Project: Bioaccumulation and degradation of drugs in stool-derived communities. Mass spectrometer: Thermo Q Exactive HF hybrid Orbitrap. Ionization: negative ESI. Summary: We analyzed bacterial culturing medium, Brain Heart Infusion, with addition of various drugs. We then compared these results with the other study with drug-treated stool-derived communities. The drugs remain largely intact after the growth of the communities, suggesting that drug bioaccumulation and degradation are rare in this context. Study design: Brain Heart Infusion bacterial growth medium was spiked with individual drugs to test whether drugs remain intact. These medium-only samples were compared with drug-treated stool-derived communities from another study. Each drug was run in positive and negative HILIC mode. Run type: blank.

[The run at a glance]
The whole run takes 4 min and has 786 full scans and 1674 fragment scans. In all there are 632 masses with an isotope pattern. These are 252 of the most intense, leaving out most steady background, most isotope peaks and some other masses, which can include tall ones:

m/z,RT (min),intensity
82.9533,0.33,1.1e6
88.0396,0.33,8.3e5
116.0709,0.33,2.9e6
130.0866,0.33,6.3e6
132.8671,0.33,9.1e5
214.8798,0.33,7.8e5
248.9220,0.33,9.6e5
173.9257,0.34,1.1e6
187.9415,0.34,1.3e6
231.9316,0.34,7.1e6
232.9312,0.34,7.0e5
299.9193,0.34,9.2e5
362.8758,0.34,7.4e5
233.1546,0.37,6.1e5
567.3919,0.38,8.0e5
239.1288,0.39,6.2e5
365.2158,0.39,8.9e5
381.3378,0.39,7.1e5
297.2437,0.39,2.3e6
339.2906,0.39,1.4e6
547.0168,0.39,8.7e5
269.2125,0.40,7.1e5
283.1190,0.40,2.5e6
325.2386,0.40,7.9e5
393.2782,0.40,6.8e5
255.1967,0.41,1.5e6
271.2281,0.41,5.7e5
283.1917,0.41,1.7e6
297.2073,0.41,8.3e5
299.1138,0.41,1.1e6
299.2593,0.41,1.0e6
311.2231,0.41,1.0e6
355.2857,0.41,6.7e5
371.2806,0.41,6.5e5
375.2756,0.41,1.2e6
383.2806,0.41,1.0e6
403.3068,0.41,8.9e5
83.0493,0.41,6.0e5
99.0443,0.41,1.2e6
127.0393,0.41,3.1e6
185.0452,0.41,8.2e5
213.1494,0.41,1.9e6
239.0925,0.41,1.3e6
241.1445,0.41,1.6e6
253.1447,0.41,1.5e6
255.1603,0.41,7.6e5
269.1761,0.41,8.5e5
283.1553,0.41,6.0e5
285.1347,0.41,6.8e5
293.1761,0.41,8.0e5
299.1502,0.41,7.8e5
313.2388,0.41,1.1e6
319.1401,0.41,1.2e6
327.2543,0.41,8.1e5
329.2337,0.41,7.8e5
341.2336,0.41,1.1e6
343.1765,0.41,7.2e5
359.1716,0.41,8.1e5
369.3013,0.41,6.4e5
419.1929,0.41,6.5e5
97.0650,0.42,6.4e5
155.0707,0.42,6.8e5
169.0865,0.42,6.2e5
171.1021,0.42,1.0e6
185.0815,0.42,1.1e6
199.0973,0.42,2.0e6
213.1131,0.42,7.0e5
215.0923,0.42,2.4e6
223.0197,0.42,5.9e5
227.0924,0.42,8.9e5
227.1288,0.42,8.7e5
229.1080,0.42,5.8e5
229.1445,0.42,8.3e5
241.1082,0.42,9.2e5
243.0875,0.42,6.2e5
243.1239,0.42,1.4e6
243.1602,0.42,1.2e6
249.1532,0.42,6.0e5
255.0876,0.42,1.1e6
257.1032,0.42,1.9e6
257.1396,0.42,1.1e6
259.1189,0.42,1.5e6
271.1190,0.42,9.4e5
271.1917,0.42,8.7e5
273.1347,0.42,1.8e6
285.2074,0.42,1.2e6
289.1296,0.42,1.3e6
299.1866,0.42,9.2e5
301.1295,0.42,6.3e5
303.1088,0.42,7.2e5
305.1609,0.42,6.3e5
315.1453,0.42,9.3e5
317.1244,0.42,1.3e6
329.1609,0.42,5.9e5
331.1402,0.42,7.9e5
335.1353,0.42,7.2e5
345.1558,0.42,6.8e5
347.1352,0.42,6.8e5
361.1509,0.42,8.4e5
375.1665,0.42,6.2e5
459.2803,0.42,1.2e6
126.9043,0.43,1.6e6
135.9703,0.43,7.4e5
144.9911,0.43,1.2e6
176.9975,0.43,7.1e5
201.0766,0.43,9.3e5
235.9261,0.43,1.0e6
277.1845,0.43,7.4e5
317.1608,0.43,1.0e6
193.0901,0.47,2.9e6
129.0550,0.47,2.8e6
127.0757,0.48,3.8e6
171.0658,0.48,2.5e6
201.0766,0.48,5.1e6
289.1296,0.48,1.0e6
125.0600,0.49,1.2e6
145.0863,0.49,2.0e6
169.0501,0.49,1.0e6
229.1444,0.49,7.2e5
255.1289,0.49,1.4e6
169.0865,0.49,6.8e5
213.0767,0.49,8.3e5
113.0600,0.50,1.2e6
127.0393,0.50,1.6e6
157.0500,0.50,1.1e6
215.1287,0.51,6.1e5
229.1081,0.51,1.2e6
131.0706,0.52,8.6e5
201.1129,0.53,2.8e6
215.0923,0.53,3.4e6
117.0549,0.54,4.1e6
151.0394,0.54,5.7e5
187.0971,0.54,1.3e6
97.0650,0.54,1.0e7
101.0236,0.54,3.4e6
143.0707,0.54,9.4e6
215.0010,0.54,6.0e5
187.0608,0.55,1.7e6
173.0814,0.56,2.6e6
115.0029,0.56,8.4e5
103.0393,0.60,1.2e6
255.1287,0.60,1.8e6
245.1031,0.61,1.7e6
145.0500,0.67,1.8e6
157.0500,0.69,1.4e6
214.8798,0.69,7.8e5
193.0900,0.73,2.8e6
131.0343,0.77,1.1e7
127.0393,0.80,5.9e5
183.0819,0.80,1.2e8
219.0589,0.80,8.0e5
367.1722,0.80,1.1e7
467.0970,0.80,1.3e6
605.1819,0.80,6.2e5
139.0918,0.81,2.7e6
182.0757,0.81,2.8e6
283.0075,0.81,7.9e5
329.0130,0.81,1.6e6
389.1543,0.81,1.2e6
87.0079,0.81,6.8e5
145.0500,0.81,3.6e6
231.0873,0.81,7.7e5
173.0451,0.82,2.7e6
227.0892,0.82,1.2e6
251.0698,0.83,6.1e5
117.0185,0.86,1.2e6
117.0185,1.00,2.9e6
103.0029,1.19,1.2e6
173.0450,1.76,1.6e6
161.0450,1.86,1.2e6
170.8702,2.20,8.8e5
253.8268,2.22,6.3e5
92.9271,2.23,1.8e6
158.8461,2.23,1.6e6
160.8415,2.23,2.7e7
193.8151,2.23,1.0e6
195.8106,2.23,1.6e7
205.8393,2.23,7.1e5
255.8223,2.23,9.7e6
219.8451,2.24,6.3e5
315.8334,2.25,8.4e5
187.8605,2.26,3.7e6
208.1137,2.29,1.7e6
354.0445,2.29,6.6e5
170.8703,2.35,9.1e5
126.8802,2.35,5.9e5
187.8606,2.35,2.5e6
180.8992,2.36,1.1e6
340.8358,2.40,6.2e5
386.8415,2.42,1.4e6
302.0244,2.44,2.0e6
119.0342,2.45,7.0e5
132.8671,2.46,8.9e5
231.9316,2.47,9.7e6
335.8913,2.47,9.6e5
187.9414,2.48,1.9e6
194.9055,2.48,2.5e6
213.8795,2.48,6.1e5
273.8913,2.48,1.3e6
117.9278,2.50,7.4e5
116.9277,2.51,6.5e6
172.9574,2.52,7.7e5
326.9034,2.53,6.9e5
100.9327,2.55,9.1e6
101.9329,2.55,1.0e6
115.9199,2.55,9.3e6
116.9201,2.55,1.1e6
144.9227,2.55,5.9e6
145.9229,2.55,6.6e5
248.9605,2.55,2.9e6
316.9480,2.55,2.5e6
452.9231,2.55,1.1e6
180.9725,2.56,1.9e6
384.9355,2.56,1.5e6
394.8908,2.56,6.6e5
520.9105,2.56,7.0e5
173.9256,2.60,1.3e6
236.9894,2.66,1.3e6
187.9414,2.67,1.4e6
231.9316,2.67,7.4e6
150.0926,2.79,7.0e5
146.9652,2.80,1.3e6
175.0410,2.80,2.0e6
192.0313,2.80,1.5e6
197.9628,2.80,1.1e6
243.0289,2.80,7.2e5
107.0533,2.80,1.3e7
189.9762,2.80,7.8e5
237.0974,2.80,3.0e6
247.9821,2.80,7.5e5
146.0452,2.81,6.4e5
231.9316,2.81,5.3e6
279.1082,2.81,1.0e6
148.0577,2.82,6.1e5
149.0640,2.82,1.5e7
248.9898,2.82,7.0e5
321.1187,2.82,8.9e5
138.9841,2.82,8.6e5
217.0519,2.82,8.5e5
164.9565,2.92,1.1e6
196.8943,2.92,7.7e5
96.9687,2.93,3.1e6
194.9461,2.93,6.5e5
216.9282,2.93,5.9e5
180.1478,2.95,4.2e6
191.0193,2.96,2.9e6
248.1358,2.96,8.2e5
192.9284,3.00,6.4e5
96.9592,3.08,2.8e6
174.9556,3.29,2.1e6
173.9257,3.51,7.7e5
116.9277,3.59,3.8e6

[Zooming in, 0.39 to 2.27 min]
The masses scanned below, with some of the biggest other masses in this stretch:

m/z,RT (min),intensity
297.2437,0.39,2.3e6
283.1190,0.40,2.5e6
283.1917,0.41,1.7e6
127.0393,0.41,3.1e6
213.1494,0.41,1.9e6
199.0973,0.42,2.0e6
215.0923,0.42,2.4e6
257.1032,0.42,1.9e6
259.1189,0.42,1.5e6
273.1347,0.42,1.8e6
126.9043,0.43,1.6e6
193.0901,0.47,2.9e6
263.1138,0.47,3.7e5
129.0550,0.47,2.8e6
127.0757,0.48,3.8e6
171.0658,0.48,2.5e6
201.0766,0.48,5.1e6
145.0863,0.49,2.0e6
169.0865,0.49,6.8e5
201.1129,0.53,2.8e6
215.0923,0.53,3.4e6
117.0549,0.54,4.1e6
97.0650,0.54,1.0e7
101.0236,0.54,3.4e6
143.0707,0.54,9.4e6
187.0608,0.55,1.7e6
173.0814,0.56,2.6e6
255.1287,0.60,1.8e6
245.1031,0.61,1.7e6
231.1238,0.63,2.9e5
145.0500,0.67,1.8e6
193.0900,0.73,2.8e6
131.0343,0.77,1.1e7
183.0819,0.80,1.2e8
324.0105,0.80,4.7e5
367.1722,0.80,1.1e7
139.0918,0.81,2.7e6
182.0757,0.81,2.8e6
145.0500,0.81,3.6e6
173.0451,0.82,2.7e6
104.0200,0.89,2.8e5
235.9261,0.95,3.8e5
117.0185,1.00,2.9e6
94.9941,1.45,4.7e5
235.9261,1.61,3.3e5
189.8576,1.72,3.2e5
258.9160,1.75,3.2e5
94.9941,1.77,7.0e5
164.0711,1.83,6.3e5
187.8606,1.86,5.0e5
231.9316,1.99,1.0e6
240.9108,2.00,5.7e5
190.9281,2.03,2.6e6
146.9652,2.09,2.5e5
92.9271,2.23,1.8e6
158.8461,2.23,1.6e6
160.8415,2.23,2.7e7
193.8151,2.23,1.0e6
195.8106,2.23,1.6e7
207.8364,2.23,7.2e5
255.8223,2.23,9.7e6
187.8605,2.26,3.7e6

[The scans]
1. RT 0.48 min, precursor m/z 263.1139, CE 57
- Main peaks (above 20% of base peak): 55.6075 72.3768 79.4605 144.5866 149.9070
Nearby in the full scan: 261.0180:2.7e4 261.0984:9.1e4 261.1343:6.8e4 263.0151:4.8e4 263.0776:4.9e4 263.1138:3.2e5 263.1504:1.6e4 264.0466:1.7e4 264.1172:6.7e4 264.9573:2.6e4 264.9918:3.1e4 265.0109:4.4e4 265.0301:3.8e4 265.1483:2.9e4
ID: Tentative composition C11H19O7-. This ion alone may not settle the call. Much of the strong signal is not assigned to this ion.

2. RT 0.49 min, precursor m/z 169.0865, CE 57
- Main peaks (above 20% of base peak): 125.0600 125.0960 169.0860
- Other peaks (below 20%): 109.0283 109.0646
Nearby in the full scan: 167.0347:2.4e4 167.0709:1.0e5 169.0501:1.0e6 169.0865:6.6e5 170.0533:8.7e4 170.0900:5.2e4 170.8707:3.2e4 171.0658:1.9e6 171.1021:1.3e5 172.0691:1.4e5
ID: Tentative composition C9H13O3-. This ion alone may not settle the call. The spectrum may be mixed.

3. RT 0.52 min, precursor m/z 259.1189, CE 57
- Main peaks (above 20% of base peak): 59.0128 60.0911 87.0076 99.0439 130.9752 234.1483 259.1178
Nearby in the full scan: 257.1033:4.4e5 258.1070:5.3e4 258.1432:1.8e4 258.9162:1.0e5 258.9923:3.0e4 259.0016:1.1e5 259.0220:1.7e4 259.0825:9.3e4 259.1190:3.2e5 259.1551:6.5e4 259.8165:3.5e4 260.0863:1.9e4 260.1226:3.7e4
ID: Tentative composition C12H19O6-. The spectrum may be mixed.

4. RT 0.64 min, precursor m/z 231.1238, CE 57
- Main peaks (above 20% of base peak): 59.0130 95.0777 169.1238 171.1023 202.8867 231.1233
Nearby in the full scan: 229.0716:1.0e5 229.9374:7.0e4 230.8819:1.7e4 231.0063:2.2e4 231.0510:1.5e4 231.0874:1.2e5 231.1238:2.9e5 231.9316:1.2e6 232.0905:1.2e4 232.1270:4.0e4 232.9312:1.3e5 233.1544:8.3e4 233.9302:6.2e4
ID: Ion formula C11H19O5-; adduct and structure open.
Peak assignments: 231.1233 C11H19O5- (precursor); 171.1023 C9H15O3- (C2H4O2 lost); 169.1238 C10H17O2- (CH2O3 lost)

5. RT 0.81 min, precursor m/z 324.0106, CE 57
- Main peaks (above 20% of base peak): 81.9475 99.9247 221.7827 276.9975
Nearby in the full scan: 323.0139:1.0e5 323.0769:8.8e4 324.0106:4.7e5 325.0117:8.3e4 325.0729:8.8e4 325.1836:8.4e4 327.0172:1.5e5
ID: Reads as inorganic or metal-containing ion.

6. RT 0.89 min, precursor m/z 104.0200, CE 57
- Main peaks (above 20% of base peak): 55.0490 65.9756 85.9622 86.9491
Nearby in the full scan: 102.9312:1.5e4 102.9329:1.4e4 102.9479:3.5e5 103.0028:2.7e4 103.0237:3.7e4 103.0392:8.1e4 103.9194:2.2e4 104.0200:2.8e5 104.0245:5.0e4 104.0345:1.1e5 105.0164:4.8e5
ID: Reads as inorganic or metal-containing ion.

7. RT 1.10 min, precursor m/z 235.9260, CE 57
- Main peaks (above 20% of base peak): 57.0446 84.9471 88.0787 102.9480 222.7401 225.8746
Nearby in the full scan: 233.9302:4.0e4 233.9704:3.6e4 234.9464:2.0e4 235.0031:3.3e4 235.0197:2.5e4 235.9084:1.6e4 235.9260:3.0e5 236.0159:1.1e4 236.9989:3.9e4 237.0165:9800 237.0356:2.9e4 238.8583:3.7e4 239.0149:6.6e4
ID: Reads as inorganic or metal-containing ion.

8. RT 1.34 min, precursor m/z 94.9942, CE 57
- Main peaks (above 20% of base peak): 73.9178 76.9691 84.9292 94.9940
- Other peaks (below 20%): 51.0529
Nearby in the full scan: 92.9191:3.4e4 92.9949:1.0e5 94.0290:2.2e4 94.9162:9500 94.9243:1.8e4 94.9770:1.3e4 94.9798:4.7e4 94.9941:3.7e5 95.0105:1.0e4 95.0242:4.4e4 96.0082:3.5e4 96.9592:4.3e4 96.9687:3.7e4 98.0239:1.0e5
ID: Reads as inorganic or metal-containing ion.

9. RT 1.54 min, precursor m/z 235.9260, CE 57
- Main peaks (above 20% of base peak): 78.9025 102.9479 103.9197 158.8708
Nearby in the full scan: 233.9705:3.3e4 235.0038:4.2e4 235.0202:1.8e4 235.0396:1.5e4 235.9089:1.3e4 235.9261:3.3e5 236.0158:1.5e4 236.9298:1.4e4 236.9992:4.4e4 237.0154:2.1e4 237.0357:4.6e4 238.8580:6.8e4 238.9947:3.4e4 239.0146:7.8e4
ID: Reads as inorganic or metal-containing ion.

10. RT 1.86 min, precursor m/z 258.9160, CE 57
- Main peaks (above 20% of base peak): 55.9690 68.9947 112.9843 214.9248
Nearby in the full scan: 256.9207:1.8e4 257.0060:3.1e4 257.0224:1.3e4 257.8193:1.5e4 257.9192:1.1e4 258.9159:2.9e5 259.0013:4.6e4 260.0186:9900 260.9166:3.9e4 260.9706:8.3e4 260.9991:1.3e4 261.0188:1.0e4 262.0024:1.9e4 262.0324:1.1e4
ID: Reads as inorganic or metal-containing ion. A better scan would help confirm this.

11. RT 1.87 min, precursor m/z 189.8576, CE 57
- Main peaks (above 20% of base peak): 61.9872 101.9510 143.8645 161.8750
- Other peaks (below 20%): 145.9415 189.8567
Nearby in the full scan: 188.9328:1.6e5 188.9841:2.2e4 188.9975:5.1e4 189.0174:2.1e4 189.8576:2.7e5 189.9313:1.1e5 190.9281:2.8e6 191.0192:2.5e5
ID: Reads as inorganic or metal-containing ion.

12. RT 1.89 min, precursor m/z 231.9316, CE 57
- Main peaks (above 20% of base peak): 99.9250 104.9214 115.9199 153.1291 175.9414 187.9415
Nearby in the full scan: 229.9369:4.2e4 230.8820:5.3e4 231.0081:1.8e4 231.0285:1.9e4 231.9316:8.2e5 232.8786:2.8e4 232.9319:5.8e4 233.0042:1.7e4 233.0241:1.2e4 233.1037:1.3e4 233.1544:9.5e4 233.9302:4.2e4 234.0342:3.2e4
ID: Reads as inorganic or metal-containing ion.

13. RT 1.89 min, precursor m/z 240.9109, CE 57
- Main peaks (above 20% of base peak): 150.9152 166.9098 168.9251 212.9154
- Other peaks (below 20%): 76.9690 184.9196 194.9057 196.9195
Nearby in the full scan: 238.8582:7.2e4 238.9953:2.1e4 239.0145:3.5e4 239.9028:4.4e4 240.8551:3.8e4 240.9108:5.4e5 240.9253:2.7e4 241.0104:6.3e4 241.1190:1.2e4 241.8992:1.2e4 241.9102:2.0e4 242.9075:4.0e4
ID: Reads as inorganic or metal-containing ion.

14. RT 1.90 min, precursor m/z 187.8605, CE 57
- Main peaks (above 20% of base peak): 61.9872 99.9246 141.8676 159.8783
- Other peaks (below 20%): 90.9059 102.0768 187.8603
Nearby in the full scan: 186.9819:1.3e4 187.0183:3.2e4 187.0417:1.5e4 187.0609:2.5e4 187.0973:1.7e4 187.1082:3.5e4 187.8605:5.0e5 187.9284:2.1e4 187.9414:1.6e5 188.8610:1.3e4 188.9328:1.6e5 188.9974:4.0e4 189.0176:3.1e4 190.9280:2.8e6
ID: Reads as inorganic or metal-containing ion.

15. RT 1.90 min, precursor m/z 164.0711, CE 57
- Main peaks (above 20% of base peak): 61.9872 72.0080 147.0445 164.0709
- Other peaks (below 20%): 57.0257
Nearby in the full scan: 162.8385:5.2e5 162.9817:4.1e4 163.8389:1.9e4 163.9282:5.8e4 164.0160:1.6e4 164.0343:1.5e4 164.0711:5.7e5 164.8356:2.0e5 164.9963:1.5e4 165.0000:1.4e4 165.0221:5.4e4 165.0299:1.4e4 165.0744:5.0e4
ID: Ion formula C9H10NO2-; adduct and structure open. A better scan would help confirm this.
Peak assignments: 164.0709 C9H10NO2- (precursor); 147.0445 C9H7O2- (NH3 lost)

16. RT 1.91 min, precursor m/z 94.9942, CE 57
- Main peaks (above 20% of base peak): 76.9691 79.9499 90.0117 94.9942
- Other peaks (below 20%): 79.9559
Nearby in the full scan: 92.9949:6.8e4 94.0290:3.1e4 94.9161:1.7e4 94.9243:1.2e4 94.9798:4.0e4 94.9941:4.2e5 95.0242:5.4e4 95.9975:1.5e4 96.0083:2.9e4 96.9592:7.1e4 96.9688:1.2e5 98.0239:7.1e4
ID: Reads as inorganic or metal-containing ion.

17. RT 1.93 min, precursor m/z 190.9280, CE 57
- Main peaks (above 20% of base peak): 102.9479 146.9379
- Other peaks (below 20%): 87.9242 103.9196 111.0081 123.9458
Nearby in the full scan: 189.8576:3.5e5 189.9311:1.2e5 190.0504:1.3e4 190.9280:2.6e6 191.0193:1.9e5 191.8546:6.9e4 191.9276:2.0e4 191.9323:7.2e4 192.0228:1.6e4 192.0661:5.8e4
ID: Reads as inorganic or metal-containing ion.

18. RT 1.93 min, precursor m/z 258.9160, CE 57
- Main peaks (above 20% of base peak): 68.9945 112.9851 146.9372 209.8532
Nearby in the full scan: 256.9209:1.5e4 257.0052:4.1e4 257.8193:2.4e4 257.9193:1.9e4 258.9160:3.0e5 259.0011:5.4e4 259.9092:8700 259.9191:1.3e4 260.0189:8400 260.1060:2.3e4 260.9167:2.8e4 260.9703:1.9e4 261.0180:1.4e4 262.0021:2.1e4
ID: Reads as inorganic or metal-containing ion.

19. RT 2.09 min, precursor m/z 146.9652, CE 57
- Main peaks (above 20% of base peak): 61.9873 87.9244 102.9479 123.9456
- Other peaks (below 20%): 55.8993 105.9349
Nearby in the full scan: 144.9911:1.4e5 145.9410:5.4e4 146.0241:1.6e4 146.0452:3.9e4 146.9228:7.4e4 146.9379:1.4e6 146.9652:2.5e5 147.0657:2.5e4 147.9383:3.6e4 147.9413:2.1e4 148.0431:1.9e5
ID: Reads as inorganic or metal-containing ion. The spectrum may be mixed.

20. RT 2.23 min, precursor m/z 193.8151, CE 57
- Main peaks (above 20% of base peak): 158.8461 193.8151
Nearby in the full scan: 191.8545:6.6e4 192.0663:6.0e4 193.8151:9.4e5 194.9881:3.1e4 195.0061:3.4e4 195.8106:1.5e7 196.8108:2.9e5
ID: Reads as inorganic or metal-containing ion.

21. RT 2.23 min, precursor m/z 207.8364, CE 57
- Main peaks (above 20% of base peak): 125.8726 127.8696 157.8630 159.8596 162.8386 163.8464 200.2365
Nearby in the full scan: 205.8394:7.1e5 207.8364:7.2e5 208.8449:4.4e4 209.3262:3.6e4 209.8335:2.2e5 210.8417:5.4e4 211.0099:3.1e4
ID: Reads as inorganic or metal-containing ion.

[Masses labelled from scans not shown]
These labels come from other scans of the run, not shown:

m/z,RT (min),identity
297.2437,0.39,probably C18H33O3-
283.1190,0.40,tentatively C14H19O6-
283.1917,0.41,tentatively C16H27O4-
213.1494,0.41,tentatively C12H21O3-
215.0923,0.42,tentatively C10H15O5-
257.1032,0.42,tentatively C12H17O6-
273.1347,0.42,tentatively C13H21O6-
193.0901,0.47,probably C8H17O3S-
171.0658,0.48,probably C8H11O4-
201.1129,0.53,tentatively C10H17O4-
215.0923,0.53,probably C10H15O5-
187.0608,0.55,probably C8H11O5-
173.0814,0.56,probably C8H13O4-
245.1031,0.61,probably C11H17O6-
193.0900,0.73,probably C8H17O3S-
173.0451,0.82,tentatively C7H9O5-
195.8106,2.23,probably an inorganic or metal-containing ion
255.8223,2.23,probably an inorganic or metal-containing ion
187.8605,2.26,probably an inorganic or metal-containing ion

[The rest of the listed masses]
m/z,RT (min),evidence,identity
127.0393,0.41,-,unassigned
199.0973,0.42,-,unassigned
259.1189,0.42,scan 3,tentatively C12H19O6- (the spectrum may be mixed)
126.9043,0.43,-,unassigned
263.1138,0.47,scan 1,tentatively C11H19O7- (the spectrum may be mixed)
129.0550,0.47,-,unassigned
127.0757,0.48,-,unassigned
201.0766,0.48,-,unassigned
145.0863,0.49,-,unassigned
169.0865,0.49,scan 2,tentatively C9H13O3- (the spectrum may be mixed)
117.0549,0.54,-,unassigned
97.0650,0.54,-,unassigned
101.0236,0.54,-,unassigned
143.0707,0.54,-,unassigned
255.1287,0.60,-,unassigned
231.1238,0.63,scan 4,C11H19O5-
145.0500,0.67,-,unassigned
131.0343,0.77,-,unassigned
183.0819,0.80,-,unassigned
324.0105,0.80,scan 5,probably an inorganic or metal-containing ion
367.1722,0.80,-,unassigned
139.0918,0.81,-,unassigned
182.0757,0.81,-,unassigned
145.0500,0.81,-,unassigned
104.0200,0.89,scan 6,probably an inorganic or metal-containing ion
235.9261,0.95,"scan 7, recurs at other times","probably an inorganic or metal-containing ion (perhaps background, or a peak's tail)"
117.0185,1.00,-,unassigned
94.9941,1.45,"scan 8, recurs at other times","probably an inorganic or metal-containing ion (perhaps background, or a peak's tail)"
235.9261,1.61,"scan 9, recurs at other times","probably an inorganic or metal-containing ion (perhaps background, or a peak's tail)"
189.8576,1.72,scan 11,probably an inorganic or metal-containing ion
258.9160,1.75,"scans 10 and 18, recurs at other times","probably an inorganic or metal-containing ion (perhaps background, or a peak's tail)"
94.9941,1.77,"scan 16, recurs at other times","probably an inorganic or metal-containing ion (perhaps background, or a peak's tail)"
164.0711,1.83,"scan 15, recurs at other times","probably C9H10NO2- (perhaps background, or a peak's tail)"
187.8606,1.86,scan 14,probably an inorganic or metal-containing ion
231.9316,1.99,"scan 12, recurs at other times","probably an inorganic or metal-containing ion (perhaps background, or a peak's tail)"
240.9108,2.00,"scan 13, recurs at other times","probably an inorganic or metal-containing ion (perhaps background, or a peak's tail)"
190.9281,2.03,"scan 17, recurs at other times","probably an inorganic or metal-containing ion (perhaps background, or a peak's tail)"
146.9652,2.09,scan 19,probably an inorganic or metal-containing ion
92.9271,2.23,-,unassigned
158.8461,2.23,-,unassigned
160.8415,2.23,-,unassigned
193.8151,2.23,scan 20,probably an inorganic or metal-containing ion
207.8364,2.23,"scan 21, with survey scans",probably an isotope peak of 205.8393